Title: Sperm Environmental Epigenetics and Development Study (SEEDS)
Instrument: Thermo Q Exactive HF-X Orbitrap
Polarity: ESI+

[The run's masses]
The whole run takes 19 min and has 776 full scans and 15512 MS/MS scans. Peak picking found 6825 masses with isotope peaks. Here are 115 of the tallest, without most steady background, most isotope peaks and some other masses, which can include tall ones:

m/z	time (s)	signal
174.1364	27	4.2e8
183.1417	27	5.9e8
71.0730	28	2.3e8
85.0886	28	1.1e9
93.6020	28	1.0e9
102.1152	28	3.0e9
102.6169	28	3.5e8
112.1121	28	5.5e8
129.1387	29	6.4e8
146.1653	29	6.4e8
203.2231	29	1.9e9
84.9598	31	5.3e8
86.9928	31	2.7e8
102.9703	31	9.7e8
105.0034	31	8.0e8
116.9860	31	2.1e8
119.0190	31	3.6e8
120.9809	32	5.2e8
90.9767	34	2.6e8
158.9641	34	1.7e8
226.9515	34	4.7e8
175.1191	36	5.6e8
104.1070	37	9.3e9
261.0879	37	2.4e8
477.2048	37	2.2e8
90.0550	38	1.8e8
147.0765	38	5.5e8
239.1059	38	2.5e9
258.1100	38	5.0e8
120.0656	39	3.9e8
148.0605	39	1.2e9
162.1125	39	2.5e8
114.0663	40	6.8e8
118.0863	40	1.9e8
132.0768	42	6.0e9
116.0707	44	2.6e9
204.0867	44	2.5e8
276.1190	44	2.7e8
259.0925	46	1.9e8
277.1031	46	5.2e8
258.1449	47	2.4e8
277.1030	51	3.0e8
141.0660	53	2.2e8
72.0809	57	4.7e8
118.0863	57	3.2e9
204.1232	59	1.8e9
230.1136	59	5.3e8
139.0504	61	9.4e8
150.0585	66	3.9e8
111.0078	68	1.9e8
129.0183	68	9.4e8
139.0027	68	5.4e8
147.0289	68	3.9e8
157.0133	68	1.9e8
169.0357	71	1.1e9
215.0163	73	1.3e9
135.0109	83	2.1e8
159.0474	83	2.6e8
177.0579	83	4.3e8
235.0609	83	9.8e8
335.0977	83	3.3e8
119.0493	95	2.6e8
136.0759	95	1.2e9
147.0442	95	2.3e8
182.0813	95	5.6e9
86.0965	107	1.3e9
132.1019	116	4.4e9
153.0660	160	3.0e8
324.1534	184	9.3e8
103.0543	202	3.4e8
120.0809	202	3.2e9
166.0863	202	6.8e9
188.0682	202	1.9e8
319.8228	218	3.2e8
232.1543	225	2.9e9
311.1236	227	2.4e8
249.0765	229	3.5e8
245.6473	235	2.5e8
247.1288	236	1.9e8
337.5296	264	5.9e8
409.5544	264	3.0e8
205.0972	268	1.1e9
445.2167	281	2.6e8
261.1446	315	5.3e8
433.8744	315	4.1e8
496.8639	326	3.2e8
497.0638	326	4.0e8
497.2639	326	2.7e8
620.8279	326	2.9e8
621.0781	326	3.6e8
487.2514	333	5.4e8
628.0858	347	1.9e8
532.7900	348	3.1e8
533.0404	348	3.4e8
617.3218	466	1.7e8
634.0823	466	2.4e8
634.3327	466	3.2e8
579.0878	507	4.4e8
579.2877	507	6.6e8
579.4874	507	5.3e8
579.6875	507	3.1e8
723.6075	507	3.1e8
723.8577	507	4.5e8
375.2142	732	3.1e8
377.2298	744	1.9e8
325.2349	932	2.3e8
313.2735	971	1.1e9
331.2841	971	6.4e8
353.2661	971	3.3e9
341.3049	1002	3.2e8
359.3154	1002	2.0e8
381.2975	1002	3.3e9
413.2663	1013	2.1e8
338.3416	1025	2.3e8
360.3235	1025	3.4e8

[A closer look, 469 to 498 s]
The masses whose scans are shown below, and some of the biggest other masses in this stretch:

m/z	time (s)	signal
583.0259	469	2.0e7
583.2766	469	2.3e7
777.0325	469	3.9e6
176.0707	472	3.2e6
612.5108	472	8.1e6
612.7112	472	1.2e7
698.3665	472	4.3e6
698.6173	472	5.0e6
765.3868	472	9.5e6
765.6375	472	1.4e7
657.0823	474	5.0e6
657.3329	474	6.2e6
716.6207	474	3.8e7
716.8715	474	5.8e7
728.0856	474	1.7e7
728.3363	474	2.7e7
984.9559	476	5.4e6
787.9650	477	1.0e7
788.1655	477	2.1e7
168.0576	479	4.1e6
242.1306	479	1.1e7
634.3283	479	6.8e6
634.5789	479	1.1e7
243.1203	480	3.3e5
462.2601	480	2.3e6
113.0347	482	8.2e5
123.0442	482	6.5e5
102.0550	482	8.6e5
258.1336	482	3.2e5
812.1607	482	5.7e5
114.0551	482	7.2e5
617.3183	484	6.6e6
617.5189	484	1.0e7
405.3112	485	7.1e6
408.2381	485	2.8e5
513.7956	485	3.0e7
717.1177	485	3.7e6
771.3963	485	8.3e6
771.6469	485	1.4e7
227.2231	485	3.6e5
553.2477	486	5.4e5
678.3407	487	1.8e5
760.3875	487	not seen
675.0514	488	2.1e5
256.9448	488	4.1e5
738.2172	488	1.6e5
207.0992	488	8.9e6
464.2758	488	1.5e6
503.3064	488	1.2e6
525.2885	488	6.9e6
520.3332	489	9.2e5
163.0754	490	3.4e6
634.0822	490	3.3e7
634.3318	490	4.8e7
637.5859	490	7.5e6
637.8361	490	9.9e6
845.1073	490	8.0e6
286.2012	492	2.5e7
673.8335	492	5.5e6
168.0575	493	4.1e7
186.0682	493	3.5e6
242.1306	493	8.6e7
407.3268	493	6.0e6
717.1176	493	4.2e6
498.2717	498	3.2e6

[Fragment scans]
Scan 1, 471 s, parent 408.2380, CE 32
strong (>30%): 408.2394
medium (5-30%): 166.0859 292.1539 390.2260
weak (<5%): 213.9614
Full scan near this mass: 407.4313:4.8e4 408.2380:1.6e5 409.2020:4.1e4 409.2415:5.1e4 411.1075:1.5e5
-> The ion is C22H34NO6+.
Peak formulas, by exact mass:
  166.0859 = C9H12NO2+
  292.1539 = C16H22NO4+
  408.2394 = precursor
Possible structures for C22H33NO6 [M+H]+ (probability):
  CCC(CC)OC(=O)C(N)Cc1ccc(C(C)(C)C(=O)O)c(C(C)(C)C(=O)O)c1 (0.09)
  CCC1(COc2cc(C3CN(C(=O)CO)CC3(C)C(C)O)ccc2OC)COC1 (0.06)
  CC(=O)OC(CNC(C)(C)C)c1cc(OC(=O)C(C)C)cc(OC(=O)C(C)C)c1 (in silico) (0.06)
  CCN1CC2(C)C=CC(O)C34C5CC6C(OC)CC(O)(C5C6O)C(O)(C(O)C23)C14 (0.05)
  not listed (0.74)

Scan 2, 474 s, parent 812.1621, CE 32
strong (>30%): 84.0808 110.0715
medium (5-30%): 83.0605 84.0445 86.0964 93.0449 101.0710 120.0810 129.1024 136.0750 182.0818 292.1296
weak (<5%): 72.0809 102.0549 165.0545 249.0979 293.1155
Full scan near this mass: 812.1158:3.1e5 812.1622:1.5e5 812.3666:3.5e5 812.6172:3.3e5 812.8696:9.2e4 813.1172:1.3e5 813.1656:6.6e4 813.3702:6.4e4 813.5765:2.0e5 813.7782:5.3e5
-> Fragments with one fitting formula: 129.1024 C6H13N2O+, 120.0810 C8H10N+, 110.0715 C5H8N3+, 101.0710 C4H9N2O+, 93.0449 C5H5N2+, 86.0964 C5H12N+, 84.0808 C5H10N+, 84.0445 C4H6NO+, 83.0605 C4H7N2+. No formula scored well. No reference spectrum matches. The spectrum may be mixed.

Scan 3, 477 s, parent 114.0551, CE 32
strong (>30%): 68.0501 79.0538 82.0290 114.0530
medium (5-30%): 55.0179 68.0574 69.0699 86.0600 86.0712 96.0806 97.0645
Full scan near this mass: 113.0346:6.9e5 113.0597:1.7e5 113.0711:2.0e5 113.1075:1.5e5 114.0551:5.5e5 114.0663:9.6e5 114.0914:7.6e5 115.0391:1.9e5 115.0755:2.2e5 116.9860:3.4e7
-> Ion C5H8NO2+, likely [M+H]+ of C5H7NO2; structure open.
Peak formulas, by exact mass:
  55.0179 = C3H3O+ (loss of C2H5NO)
  68.0501 = C4H6N+ (loss of CH2O2)
  82.0290 = C4H4NO+ (loss of CH4O)
  86.0600 = C4H8NO+ (loss of CO)
Possible structures for C5H7NO2 [M+H]+ (probability):
  N-Methylsuccinimide, CN1C(=O)CCC1=O (0.12)
  not listed (0.88)

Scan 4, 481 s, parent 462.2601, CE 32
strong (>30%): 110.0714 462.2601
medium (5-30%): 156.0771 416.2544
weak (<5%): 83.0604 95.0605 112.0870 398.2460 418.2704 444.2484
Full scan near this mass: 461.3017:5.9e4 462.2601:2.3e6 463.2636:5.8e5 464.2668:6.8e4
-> Ion C24H36N3O6+, likely [M+H]+ of C24H35N3O6; structure open. Likely class: Carboxylic acids and derivatives.
Peak formulas, by exact mass:
  83.0604 = C4H7N2+
  95.0605 = C5H7N2+
  110.0714 = C5H8N3+
  112.0870 = C5H10N3+
  156.0771 = C6H10N3O2+
  416.2544 = C23H34N3O4+ (loss of CH2O2)
  418.2704 = C23H36N3O4+ (loss of CO2)
  444.2484 = C24H34N3O5+ (loss of H2O)
  462.2601 = precursor

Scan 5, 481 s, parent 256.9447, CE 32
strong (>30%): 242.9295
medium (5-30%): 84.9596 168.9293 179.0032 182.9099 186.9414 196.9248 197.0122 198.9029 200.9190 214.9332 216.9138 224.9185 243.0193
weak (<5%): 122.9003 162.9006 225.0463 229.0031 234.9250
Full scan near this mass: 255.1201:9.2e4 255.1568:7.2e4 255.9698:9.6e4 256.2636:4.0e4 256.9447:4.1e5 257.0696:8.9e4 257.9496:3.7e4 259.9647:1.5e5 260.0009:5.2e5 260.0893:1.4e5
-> Likely inorganic or metal-containing ion.

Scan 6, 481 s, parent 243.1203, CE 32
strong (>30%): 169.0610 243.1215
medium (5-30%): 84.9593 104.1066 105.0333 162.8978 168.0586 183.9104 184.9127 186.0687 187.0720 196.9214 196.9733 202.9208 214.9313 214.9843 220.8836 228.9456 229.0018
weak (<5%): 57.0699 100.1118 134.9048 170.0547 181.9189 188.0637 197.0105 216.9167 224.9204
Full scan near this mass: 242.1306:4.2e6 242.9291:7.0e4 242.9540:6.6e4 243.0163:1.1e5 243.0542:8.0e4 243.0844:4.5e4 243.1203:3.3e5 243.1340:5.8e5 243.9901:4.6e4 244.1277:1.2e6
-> Fragments with one fitting formula: 169.0610 C7H9N2O3+, 104.1066 C5H14NO+, 100.1118 C6H14N+, 57.0699 C4H9+. No formula scored well. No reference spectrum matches. The spectrum may be mixed.

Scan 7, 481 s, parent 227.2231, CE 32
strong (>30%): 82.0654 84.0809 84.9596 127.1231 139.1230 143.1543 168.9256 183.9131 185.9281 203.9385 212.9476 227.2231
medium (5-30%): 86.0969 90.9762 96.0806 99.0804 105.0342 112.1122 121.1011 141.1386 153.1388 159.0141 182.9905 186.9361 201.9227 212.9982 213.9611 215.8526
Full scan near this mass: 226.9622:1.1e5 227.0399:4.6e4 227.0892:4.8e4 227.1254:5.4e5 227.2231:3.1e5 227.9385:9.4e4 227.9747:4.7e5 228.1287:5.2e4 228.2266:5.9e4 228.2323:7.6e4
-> Ion formula probably C12H27N4+. The spectrum may be mixed.

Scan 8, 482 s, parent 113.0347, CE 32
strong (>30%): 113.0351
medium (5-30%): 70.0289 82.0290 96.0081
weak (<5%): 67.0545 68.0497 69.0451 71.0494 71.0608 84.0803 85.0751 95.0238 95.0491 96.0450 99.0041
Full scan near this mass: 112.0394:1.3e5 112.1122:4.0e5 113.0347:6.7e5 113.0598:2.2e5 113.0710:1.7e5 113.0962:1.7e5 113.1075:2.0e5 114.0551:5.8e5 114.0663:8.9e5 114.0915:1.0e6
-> Ion C4H5N2O2+, likely [M+H]+ of C4H4N2O2; structure open. Likely class: Diazines.
Peak formulas, by exact mass:
  69.0451 = C3H5N2+ (loss of CO2)
  70.0289 = C3H4NO+ (loss of HNCO)
  95.0238 = C4H3N2O+ (loss of H2O)
  96.0081 = C4H2NO2+ (loss of NH3)
  113.0351 = precursor
Possible structures for C4H4N2O2 [M+H]+ (probability):
  Uracil, O=c1cc[nH]c(=O)[nH]1 (0.48)
  not listed (0.52)

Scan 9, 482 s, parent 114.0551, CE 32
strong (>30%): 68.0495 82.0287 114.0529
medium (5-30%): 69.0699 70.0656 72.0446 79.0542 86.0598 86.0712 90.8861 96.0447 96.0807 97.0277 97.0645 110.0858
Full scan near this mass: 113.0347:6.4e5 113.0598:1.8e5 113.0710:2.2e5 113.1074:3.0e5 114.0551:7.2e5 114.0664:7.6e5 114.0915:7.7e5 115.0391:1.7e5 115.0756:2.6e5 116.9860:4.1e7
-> Ion C5H8NO2+, likely [M+H]+ of C5H7NO2; structure open.
Peak formulas, by exact mass:
  68.0495 = C4H6N+ (loss of CH2O2)
  70.0656 = C4H8N+ (loss of CO2)
  72.0446 = C3H6NO+ (loss of C2H2O)
  82.0287 = C4H4NO+ (loss of CH4O)
  86.0598 = C4H8NO+ (loss of CO)
  96.0447 = C5H6NO+ (loss of H2O)
  97.0277 = C5H5O2+ (loss of NH3)
Possible structures for C5H7NO2 [M+H]+ (probability):
  N-Methylsuccinimide, CN1C(=O)CCC1=O (0.12)
  not listed (0.88)

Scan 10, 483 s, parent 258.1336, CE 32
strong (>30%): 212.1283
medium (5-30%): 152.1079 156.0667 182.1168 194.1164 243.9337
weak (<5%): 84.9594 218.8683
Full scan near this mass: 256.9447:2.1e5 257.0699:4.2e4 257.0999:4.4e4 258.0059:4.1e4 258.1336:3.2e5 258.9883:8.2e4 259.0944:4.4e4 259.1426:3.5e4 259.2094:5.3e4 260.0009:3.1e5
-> Ion formula probably C12H20NO5+. This spectrum alone may not be enough to confirm it.
Peak formulas, by exact mass:
  152.1079 = C9H14NO+
  182.1168 = C10H16NO2+ (loss of C2H4O3)
  212.1283 = C11H18NO3+ (loss of CH2O2)

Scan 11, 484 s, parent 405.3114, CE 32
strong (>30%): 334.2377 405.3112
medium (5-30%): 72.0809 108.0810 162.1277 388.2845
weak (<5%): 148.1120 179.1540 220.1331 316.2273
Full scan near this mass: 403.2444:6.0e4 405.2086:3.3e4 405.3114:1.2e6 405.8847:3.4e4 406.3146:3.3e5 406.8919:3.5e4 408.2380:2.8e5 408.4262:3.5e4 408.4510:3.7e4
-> The ion is C24H41N2O3+.
Peak formulas, by exact mass:
  72.0809 = C4H10N+
  108.0810 = C7H10N+
  148.1120 = C10H14N+
  162.1277 = C11H16N+
  179.1540 = C11H19N2+
  220.1331 = C13H18NO2+
  316.2273 = C20H30NO2+ (loss of C4H11NO)
  334.2377 = C20H32NO3+ (loss of C4H9N)
  388.2845 = C24H38NO3+ (loss of NH3)
  405.3112 = precursor

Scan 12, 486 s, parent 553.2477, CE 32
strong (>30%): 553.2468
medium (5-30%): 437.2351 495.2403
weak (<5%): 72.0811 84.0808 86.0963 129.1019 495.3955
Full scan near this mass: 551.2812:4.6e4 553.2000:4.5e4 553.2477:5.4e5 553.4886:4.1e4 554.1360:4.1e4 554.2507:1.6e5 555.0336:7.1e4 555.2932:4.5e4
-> Fragments with one fitting formula: 129.1019 C6H13N2O+, 86.0963 C5H12N+, 84.0808 C5H10N+. No formula scored well. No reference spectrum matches.

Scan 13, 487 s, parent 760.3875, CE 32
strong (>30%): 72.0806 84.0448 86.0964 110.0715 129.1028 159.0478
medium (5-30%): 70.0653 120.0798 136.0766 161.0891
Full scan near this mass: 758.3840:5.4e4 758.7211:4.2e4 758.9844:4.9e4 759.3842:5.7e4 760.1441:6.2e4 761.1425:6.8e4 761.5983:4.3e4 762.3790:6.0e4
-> Fragments with one fitting formula: 129.1028 C6H13N2O+, 110.0715 C5H8N3+, 86.0964 C5H12N+, 84.0448 C4H6NO+, 72.0806 C4H10N+, 70.0653 C4H8N+. No formula scored well. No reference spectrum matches.

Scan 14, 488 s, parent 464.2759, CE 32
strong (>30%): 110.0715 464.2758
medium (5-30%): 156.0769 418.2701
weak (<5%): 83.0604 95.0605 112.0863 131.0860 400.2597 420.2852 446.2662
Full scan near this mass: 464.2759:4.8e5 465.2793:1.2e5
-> Ion C24H38N3O6+, likely [M+H]+ of C24H37N3O6; structure open. Likely class: Carboxylic acids and derivatives.
Peak formulas, by exact mass:
  83.0604 = C4H7N2+
  95.0605 = C5H7N2+
  110.0715 = C5H8N3+
  112.0863 = C5H10N3+
  131.0860 = C10H11+
  156.0769 = C6H10N3O2+
  400.2597 = C23H34N3O3+ (loss of CH2O2 + H2O)
  418.2701 = C23H36N3O4+ (loss of CH2O2)
  420.2852 = C23H38N3O4+ (loss of CO2)
  446.2662 = C24H36N3O5+ (loss of H2O)
  464.2758 = precursor

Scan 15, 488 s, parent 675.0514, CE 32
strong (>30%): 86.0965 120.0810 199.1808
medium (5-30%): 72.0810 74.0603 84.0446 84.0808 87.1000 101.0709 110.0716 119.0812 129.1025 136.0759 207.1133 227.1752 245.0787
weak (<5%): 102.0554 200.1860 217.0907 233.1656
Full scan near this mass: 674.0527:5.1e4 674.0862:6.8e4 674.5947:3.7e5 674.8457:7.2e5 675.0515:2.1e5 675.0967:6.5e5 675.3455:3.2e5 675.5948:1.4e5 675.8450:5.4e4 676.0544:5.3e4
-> Fragments with one fitting formula: 136.0759 C8H10NO+, 129.1025 C6H13N2O+, 120.0810 C8H10N+, 119.0812 C4H11N2O2+, 110.0716 C5H8N3+, 101.0709 C4H9N2O+, 86.0965 C5H12N+, 84.0808 C5H10N+, 84.0446 C4H6NO+, 74.0603 C3H8NO+, 72.0810 C4H10N+. No formula scored well. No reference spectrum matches. The spectrum may be mixed.

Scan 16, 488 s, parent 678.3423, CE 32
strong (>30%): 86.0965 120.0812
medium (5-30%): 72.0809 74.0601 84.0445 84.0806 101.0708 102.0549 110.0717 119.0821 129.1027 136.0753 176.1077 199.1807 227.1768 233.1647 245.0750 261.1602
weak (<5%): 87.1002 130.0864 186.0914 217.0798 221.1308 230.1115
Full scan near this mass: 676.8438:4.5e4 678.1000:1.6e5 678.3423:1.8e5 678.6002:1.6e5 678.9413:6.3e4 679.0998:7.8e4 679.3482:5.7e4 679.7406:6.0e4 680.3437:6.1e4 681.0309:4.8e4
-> Fragments with one fitting formula: 136.0753 C8H10NO+, 129.1027 C6H13N2O+, 120.0812 C8H10N+, 119.0821 C4H11N2O2+, 110.0717 C5H8N3+, 102.0549 C4H8NO2+, 101.0708 C4H9N2O+, 86.0965 C5H12N+, 84.0806 C5H10N+, 84.0445 C4H6NO+, 74.0601 C3H8NO+, 72.0809 C4H10N+. No formula scored well. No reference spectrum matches. The spectrum may be mixed.

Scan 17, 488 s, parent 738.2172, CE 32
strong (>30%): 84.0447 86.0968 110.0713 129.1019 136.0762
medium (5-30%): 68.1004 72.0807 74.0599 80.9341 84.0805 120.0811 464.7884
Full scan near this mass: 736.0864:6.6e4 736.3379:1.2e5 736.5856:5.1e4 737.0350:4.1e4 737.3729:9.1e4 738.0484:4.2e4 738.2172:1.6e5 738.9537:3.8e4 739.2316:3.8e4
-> Fragments with one fitting formula: 136.0762 C8H10NO+, 129.1019 C6H13N2O+, 120.0811 C8H10N+, 110.0713 C5H8N3+, 86.0968 C5H12N+, 84.0805 C5H10N+, 84.0447 C4H6NO+, 74.0599 C3H8NO+, 72.0807 C4H10N+. No formula scored well. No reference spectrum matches.

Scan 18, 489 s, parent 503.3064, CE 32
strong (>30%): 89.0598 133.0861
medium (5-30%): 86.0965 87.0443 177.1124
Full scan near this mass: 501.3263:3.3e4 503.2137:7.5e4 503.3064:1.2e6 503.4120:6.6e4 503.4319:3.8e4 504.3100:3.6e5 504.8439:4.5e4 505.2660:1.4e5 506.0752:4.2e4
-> Level 2: undecaethylene glycol | C22H46O12 | [M+H]+ | OCCOCCOCCOCCOCCOCCOCCOCCOCCOCCOCCO. Compound class: Organic oxygen compounds / Organooxygen compounds.
Peak formulas, by exact mass:
  87.0443 = C4H7O2+
  89.0598 = C4H9O2+
  133.0861 = C6H13O3+
  177.1124 = C8H17O4+

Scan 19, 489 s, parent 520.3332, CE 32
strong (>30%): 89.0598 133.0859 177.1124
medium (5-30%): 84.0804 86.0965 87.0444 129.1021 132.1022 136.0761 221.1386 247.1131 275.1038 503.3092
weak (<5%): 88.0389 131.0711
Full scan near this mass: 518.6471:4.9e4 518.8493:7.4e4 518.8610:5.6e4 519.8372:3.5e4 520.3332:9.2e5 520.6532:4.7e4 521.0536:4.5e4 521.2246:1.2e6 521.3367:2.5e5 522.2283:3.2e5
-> The ion is C22H50NO12+. Likely class: Organooxygen compounds.
Peak formulas, by exact mass:
  87.0444 = C4H7O2+
  89.0598 = C4H9O2+
  131.0711 = C6H11O3+
  133.0859 = C6H13O3+
  177.1124 = C8H17O4+
  221.1386 = C10H21O5+

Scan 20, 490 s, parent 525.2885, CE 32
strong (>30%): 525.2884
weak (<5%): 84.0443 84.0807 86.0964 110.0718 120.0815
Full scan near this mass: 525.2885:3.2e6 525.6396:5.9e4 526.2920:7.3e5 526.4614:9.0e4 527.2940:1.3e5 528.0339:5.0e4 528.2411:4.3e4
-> Comes out with scan 18, and together they fit one molecule, C22H46O12, as [M+H]+ there and [M+Na]+ here. Without that clue: Fragments with one fitting formula: 110.0718 C5H8N3+, 86.0964 C5H12N+, 84.0807 C5H10N+, 84.0443 C4H6NO+. No formula scored well. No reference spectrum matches.

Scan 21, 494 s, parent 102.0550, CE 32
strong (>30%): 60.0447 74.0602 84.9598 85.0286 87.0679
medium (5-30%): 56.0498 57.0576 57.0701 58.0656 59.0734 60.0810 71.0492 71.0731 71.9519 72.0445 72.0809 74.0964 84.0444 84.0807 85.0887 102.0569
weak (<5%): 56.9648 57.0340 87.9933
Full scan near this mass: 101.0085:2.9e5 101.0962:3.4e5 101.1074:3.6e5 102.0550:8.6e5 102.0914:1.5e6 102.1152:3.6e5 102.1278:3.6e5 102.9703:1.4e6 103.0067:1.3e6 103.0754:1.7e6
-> Ion C4H8NO2+, likely [M+H]+ of C4H7NO2; structure open. The spectrum may be mixed.

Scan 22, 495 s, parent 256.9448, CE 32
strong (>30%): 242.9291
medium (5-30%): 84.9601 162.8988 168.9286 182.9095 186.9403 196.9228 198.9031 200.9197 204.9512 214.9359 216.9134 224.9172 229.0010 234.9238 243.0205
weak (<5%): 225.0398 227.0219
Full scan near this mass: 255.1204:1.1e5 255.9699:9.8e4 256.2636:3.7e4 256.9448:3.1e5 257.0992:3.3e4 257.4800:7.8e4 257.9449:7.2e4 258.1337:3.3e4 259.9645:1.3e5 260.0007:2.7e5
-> Likely inorganic or metal-containing ion.

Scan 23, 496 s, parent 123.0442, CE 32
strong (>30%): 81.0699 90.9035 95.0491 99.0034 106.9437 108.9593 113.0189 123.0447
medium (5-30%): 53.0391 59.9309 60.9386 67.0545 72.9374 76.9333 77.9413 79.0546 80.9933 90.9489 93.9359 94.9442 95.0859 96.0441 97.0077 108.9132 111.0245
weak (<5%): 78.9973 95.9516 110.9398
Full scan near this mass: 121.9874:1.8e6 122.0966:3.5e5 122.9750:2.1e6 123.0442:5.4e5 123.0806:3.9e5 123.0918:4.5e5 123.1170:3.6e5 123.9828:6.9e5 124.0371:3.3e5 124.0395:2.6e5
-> Ion formula probably C7H7O2+. Possibly formed in the source. The spectrum may be mixed.

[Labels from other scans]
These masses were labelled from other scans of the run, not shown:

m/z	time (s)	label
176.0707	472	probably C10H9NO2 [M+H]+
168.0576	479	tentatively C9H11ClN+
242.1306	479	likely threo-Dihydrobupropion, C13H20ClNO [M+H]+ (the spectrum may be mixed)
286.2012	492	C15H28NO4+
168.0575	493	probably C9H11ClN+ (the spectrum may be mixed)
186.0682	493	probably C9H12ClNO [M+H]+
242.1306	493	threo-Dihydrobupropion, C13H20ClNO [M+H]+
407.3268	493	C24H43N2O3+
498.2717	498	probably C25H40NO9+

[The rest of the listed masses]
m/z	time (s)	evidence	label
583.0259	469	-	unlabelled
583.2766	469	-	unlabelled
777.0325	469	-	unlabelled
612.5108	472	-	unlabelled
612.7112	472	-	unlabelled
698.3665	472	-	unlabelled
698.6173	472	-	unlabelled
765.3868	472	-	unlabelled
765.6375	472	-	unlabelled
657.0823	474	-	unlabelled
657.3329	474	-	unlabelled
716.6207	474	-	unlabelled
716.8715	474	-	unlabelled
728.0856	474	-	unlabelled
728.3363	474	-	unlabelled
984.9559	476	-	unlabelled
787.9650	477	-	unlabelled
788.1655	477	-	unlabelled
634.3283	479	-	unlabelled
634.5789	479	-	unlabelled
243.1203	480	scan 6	unlabelled
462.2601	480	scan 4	probably C24H35N3O6 [M+H]+
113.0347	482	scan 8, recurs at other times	probably C4H4N2O2 [M+H]+ (perhaps background, or a peak's tail)
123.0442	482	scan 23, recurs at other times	tentatively C7H7O2+ (the spectrum may be mixed) (perhaps background, or a peak's tail)
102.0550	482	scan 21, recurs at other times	probably C4H7NO2 [M+H]+ (the spectrum may be mixed) (perhaps background, or a peak's tail)
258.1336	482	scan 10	tentatively C12H20NO5+
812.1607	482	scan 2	unlabelled
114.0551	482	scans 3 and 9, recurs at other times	probably C5H7NO2 [M+H]+ (perhaps background, or a peak's tail)
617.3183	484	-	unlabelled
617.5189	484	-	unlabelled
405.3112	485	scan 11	C24H41N2O3+
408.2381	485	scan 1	C22H34NO6+
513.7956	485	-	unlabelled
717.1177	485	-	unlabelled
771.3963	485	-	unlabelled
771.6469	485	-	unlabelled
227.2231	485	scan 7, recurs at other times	tentatively C12H27N4+ (the spectrum may be mixed) (perhaps background, or a peak's tail)
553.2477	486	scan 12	unlabelled
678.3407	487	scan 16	unlabelled
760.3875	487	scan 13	unlabelled
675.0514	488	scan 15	unlabelled
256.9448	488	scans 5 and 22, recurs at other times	probably an inorganic or metal-containing ion (perhaps background, or a peak's tail)
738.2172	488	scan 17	unlabelled
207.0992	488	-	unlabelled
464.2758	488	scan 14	probably C24H37N3O6 [M+H]+
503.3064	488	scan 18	putatively undecaethylene glycol, C22H46O12 [M+H]+, usually a lab contaminant
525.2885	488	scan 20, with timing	probably [M+Na]+ of the molecule that gives 503.3064 (putatively undecaethylene glycol), usually a lab contaminant
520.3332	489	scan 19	C22H50NO12+
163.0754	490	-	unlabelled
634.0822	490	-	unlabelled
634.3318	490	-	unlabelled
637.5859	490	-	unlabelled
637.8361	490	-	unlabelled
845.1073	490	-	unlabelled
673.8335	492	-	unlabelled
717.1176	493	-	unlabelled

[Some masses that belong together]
- At 488 s, 2 masses probably come from one molecule, putatively undecaethylene glycol (C22H46O12), usually a lab contaminant: 503.3064 [M+H]+ and 525.2885 [M+Na]+.